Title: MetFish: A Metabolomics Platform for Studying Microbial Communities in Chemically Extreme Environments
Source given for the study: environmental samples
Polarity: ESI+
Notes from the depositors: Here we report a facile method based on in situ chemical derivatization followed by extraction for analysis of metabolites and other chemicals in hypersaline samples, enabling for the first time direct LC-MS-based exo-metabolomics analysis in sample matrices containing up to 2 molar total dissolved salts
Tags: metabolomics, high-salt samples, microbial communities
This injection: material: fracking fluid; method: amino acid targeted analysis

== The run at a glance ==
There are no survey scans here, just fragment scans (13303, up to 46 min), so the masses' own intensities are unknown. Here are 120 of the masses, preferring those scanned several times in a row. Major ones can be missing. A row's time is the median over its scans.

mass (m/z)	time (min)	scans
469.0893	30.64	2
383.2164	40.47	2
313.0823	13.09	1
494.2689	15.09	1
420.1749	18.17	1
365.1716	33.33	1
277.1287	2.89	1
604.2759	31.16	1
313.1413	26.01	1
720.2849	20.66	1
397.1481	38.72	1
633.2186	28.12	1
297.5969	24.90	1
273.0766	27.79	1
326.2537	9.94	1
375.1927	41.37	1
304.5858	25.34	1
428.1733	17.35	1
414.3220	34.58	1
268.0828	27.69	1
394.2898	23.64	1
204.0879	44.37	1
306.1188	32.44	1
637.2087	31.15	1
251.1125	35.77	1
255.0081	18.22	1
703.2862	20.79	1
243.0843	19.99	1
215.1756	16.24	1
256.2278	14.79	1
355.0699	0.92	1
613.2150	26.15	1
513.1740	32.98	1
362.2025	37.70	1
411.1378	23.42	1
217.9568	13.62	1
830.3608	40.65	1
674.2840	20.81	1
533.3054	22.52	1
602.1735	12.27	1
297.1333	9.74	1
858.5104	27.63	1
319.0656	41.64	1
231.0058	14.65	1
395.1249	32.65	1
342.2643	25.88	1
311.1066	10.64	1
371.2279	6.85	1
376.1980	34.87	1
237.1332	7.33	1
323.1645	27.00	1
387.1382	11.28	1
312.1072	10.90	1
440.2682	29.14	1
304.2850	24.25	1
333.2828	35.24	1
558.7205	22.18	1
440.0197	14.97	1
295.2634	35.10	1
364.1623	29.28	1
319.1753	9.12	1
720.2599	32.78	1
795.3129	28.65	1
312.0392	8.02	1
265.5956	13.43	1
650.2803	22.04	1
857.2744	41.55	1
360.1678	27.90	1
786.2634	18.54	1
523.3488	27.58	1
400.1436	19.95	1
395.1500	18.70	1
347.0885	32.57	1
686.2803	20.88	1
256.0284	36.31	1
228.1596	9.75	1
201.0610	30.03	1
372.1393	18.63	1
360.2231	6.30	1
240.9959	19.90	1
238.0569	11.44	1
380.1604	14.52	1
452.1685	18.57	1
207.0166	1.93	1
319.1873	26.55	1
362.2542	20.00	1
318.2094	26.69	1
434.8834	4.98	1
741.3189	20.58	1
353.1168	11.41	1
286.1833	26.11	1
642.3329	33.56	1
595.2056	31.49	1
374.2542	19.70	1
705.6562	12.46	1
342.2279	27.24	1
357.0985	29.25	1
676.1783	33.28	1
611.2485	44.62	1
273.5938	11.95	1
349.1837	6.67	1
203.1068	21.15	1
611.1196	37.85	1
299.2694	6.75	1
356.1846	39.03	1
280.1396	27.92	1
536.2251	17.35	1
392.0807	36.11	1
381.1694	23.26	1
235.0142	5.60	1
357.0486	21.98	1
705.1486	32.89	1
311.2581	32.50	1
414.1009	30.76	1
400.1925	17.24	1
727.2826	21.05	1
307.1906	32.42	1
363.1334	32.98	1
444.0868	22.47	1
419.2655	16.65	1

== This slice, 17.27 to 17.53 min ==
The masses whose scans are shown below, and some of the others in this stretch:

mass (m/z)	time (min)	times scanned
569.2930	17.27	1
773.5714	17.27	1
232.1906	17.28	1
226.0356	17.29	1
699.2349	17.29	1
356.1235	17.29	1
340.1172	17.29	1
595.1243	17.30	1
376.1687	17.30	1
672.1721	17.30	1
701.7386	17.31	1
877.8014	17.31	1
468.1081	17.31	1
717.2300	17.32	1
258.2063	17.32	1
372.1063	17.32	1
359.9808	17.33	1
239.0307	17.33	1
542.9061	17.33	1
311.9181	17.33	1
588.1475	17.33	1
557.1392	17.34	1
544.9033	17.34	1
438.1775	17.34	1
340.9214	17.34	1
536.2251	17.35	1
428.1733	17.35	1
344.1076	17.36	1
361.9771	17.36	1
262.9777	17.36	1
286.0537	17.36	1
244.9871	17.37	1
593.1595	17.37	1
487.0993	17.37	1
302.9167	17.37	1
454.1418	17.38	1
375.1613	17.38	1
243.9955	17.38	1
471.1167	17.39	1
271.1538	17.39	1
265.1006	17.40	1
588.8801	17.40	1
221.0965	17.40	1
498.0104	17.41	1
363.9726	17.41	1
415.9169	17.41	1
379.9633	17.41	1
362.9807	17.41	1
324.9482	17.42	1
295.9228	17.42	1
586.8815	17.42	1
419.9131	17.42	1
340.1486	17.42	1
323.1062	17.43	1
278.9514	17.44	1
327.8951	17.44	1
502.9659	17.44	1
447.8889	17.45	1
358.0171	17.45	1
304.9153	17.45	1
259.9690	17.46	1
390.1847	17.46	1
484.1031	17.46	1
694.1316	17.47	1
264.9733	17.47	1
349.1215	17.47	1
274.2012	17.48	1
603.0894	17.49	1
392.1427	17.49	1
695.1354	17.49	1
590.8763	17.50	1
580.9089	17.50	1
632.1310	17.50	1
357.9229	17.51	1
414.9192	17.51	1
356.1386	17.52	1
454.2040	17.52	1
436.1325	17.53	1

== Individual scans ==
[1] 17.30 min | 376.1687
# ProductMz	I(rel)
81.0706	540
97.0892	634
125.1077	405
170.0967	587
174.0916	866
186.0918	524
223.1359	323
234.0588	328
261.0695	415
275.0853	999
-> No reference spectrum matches. Ranked ion formulas (unconfirmed): C19H26N3O3S+ 0.18. Small ions: 125.1077 C7H13N2+, 81.0706 C6H9+.

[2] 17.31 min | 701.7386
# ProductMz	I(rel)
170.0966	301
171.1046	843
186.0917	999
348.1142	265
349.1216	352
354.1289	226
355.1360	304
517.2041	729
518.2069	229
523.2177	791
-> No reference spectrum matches. No formula scored well.

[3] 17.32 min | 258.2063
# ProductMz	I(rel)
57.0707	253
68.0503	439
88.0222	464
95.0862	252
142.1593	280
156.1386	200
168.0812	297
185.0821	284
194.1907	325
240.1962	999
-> Likely formula C14H27NO3 ([M+H]+, ion C14H28NO3+).
Annotated peaks:
57.0707: C4H9+
68.0503: C4H6N+
95.0862: C7H11+
142.1593: C9H20N+
156.1386: C9H18NO+
194.1907: C13H24N+
240.1962: C14H26NO2+

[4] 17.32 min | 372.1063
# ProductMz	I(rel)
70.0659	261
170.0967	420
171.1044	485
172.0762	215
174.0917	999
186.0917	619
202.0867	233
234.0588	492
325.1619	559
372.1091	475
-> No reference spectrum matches. No formula scored well. Small ions: 70.0659 C4H8N+.

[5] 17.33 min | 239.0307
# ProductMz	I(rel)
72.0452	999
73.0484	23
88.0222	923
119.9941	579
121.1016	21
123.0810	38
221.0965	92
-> [M+H]+ of C10H10N2OS2; best candidate, uncertain: S-(1,3-benzothiazol-2-yl) N,N-dimethylcarbamothioate, CN(C)C(=O)Sc1nc2ccccc2s1. A better scan would help confirm this.
Structure candidates for C10H10N2OS2 [M+H]+, most likely first:
0.55 S-(1,3-benzothiazol-2-yl) N,N-dimethylcarbamothioate, CN(C)C(=O)Sc1nc2ccccc2s1
0.45 something else
Annotated peaks:
72.0452: C3H6NO+
88.0222: C3H6NS+
119.9941: C3H6NS2+

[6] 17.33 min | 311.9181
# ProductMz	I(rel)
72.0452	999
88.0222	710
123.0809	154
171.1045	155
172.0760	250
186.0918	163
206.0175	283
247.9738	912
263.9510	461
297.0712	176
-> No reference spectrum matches. No formula scored well. Small ions: 72.0452 C3H6NO+.

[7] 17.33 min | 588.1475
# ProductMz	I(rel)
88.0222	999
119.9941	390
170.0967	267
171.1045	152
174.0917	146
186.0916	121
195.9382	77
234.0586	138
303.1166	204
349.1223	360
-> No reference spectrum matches. Ranked ion formulas (unconfirmed): C27H30N3O8S2+ 0.14.

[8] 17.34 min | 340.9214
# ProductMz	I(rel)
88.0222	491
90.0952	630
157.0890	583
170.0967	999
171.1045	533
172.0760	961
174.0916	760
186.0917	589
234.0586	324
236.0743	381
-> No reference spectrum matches. No formula scored well.

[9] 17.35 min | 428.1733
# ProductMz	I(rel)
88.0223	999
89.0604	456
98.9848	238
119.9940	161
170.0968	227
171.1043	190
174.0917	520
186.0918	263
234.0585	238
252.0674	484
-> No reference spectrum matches. No formula scored well. Small ions: 89.0604 C4H9O2+.

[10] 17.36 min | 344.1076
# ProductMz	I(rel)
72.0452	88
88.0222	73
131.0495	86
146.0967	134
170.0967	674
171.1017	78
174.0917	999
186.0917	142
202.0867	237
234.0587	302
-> Likely formula C17H17N3O3S ([M+H]+, ion C17H18N3O3S+).
Annotated peaks:
72.0452: C3H6NO+
88.0222: C3H6NS+
131.0495: C9H7O+
146.0967: C10H12N+
186.0917: C12H12NO+
202.0867: C12H12NO2+
234.0587: C12H12NO2S+

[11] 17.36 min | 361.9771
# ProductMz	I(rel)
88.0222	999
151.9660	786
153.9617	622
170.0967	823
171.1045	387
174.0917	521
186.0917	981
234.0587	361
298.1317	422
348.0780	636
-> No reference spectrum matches. No formula scored well.

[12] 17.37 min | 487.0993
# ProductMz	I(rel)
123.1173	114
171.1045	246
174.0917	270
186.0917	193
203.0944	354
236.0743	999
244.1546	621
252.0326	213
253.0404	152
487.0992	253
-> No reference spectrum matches. No formula scored well. Small ions: 123.1173 C9H15+.

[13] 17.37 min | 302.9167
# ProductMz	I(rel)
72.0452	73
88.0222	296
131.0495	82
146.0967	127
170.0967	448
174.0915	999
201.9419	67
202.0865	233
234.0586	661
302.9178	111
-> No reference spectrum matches. No formula scored well. Small ions: 72.0452 C3H6NO+.

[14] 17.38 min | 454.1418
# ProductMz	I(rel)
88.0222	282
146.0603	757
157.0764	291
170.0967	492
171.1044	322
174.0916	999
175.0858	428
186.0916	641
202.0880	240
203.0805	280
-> Likely formula C23H23N3O5S ([M+H]+, ion C23H24N3O5S+).
Structure candidates for C23H23N3O5S [M+H]+, most likely first:
0.11 CN(C)c1cccc2c(S(=O)(=O)NC(Cc3c[nH]c4ccc(O)cc34)C(=O)O)cccc12 (in silico)
0.89 something else
Annotated peaks:
88.0222: C3H6NS+
146.0603: C9H8NO+
157.0764: C10H9N2+
186.0916: C12H12NO+
202.0880: C12H12NO2+

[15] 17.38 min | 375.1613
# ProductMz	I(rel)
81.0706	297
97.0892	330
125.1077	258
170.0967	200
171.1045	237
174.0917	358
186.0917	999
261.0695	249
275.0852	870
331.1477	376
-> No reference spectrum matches. No formula scored well. Small ions: 125.1077 C7H13N2+, 81.0706 C6H9+.

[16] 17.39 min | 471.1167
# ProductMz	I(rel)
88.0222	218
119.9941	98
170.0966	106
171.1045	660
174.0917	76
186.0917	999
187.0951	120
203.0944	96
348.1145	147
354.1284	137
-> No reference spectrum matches. Ranked ion formulas (unconfirmed): C22H23N4O4S2+ 0.10.

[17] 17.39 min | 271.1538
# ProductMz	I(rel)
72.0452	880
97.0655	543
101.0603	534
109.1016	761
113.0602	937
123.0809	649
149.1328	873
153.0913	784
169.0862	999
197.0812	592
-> Likely formula C14H22O5 ([M+H]+, ion C14H23O5+).
Annotated peaks:
97.0655: C6H9O+
101.0603: C5H9O2+
109.1016: C8H13+
113.0602: C6H9O2+
123.0809: C8H11O+
149.1328: C11H17+
153.0913: C9H13O2+
169.0862: C9H13O3+
197.0812: C10H13O4+

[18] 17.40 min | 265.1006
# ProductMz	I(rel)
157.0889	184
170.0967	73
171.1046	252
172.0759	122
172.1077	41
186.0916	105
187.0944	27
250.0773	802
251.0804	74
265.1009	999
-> [M+H]+ of C13H16N2O2S; best candidate, uncertain: 5-(dimethylamino)-N-methylnaphthalene-1-sulfonamide, CNS(=O)(=O)c1cccc2c(N(C)C)cccc12. Class: Naphthalenes.
Structure candidates for C13H16N2O2S [M+H]+, most likely first:
0.65 5-(dimethylamino)-N-methylnaphthalene-1-sulfonamide, CNS(=O)(=O)c1cccc2c(N(C)C)cccc12
0.35 something else
Annotated peaks:
157.0889: C11H11N+•
172.0759: C11H10NO+
186.0916: C12H12NO+
250.0773: C12H14N2O2S+•
265.1009: C13H17N2O2S+ (precursor)

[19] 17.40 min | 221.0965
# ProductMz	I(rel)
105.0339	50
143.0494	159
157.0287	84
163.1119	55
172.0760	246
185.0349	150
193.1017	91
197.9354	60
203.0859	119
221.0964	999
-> Ion formula probably C16H13O+.

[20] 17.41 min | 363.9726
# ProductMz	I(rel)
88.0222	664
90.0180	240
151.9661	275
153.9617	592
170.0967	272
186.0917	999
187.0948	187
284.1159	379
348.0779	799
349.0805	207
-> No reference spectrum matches. No formula scored well.

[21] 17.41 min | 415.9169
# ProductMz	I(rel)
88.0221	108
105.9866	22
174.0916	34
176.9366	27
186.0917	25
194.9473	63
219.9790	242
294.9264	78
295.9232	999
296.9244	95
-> Likely inorganic or metal-containing ion.

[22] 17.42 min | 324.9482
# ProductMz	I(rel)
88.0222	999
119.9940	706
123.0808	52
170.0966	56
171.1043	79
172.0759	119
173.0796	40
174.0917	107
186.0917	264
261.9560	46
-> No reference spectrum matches. No formula scored well. Small ions: 123.0808 C8H11O+.

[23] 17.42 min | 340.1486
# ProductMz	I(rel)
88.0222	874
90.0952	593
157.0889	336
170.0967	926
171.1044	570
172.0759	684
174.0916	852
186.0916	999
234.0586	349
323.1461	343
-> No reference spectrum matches. Ranked ion formulas (unconfirmed): C19H22N3OS+ 0.78. The first would be C19H21N3OS as [M+H]+. Assuming C19H22N3OS+: fragment formulas: 186.0916 C12H12NO+, 172.0759 C11H10NO+, 88.0222 C3H6NS+.

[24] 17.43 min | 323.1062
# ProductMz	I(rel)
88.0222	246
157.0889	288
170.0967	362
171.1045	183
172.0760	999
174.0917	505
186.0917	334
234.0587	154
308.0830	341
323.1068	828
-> Likely formula C15H18N2O4S ([M+H]+, ion C15H19N2O4S+). Class: Naphthalenes.
Structure candidates for C15H18N2O4S [M+H]+, most likely first:
0.40 CN(C)c1cccc2c(S(=O)(=O)N(C)CC(=O)O)cccc12
0.19 CC(NS(=O)(=O)c1cccc2c(N(C)C)cccc12)C(=O)O
0.41 something else
Annotated peaks:
88.0222: C3H6NS+
157.0889: C11H11N+•
172.0760: C11H10NO+
186.0917: C12H12NO+
234.0587: C12H12NO2S+
308.0830: C14H16N2O4S+•
323.1068: C15H19N2O4S+ (precursor)

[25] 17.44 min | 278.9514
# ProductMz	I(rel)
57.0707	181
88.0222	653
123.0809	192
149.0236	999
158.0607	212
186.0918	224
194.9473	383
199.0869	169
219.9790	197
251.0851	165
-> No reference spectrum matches. No formula scored well. Small ions: 57.0707 C4H9+.

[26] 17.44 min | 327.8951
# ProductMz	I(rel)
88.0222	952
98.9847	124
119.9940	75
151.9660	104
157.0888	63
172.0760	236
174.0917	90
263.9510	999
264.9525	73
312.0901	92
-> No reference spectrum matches. No formula scored well.

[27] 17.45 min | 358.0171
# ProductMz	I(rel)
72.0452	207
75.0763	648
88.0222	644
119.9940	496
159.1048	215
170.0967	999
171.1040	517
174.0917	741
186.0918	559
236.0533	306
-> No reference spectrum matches. No formula scored well. Small ions: 72.0452 C3H6NO+.

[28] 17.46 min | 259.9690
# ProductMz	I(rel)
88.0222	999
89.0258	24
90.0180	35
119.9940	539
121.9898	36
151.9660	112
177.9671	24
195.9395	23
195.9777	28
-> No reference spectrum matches. Ranked ion formulas (unconfirmed): C8H6NO5S2+ 0.52. The first would be C8H5NO5S2 as [M+H]+.

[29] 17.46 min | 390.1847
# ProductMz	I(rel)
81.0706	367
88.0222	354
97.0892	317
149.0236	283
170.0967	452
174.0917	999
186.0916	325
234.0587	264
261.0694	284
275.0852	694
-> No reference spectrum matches. Ranked ion formulas (unconfirmed): C20H28N3O3S+ 0.44. Small ions: 81.0706 C6H9+.

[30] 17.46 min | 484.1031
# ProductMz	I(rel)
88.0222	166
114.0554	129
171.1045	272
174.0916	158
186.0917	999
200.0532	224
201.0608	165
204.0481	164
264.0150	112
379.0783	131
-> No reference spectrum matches. No formula scored well. Small ions: 114.0554 C5H8NO2+.

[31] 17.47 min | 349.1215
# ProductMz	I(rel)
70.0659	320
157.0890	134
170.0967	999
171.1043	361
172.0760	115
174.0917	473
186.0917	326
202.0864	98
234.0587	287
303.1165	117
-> [M+H]+ of C17H20N2O4S; a weak lead is CN(C)c1cccc2c(S(=O)(=O)N3CCCC3C(=O)O)cccc12 or something close to it. Class: Naphthalenes.
Structure candidates for C17H20N2O4S [M+H]+, most likely first:
0.37 CN(C)c1cccc2c(S(=O)(=O)N3CCCC3C(=O)O)cccc12
0.63 something else
Annotated peaks:
70.0659: C4H8N+
157.0890: C11H11N+•
172.0760: C11H10NO+
186.0917: C12H12NO+
202.0864: C12H12NO2+
234.0587: C12H12NO2S+
303.1165: C16H19N2O2S+

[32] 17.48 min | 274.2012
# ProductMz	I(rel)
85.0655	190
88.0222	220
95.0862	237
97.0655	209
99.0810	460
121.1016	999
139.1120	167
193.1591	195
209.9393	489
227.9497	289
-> Ion formula probably C14H28NO4+.
Annotated peaks:
85.0655: C5H9O+
95.0862: C7H11+
97.0655: C6H9O+
99.0810: C6H11O+
121.1016: C9H13+
139.1120: C9H15O+
193.1591: C13H21O+

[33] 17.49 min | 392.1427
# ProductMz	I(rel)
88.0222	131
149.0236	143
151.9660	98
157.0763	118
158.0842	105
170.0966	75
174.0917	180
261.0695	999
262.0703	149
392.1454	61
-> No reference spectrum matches. Ranked ion formulas (unconfirmed): C22H22N3O2S+ 0.38. Small ions: 157.0763 C10H9N2+.

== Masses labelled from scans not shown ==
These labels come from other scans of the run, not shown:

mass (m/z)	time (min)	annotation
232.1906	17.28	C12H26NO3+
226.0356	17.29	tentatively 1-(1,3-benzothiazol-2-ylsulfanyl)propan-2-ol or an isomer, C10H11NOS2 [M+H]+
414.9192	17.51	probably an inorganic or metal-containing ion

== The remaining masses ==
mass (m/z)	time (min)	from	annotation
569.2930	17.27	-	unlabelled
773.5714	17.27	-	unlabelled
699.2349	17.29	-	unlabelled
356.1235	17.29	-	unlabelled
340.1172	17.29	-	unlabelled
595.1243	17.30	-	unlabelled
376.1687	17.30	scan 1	unlabelled
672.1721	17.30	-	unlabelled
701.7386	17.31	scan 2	unlabelled
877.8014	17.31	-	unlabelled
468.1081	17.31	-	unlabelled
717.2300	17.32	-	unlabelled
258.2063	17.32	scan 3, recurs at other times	probably C14H27NO3 [M+H]+ (perhaps background, or a peak's tail)
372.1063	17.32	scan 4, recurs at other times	unlabelled (perhaps background, or a peak's tail)
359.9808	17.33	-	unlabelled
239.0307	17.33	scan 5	tentatively S-(1,3-benzothiazol-2-yl) N,N-dimethylcarbamothioate, C10H10N2OS2 [M+H]+
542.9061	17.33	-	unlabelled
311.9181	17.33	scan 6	unlabelled
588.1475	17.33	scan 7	unlabelled
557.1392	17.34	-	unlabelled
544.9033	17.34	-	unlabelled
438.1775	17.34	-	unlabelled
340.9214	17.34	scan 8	unlabelled
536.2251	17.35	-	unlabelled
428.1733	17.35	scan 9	unlabelled
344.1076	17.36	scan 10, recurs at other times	probably C17H17N3O3S [M+H]+ (perhaps background, or a peak's tail)
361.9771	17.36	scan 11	unlabelled
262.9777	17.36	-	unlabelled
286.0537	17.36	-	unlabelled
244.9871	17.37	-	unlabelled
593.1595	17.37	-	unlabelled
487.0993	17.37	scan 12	unlabelled
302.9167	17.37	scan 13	unlabelled
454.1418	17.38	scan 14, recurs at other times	probably C23H23N3O5S [M+H]+ (perhaps background, or a peak's tail)
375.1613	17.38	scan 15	unlabelled
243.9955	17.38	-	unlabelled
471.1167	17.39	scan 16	unlabelled
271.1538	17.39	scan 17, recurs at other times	probably C14H22O5 [M+H]+ (perhaps background, or a peak's tail)
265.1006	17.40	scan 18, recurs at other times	tentatively 5-(dimethylamino)-N-methylnaphthalene-1-sulfonamide, C13H16N2O2S [M+H]+ (perhaps background, or a peak's tail)
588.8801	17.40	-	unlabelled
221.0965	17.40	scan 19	tentatively C16H13O+
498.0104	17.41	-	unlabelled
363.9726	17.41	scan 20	unlabelled
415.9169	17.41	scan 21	probably an inorganic or metal-containing ion
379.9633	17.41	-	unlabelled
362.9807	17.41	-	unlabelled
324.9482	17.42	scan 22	unlabelled
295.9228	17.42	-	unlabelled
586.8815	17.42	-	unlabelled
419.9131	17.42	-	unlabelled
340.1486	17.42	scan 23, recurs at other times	unlabelled (perhaps background, or a peak's tail)
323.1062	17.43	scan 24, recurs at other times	probably C15H18N2O4S [M+H]+ (perhaps background, or a peak's tail)
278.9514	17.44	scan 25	unlabelled
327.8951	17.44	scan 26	unlabelled
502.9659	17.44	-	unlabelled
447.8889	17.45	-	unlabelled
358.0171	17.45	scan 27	unlabelled
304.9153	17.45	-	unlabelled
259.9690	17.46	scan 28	unlabelled
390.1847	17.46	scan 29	unlabelled
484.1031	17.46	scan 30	unlabelled
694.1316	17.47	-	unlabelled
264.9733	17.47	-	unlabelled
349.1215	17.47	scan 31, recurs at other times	tentatively CN(C)c1cccc2c(S(=O)(=O)N3CCCC3C(=O)O)cccc12 or an isomer, C17H20N2O4S [M+H]+ (perhaps background, or a peak's tail)
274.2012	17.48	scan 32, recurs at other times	tentatively C14H28NO4+ (perhaps background, or a peak's tail)
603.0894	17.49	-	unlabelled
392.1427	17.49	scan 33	unlabelled
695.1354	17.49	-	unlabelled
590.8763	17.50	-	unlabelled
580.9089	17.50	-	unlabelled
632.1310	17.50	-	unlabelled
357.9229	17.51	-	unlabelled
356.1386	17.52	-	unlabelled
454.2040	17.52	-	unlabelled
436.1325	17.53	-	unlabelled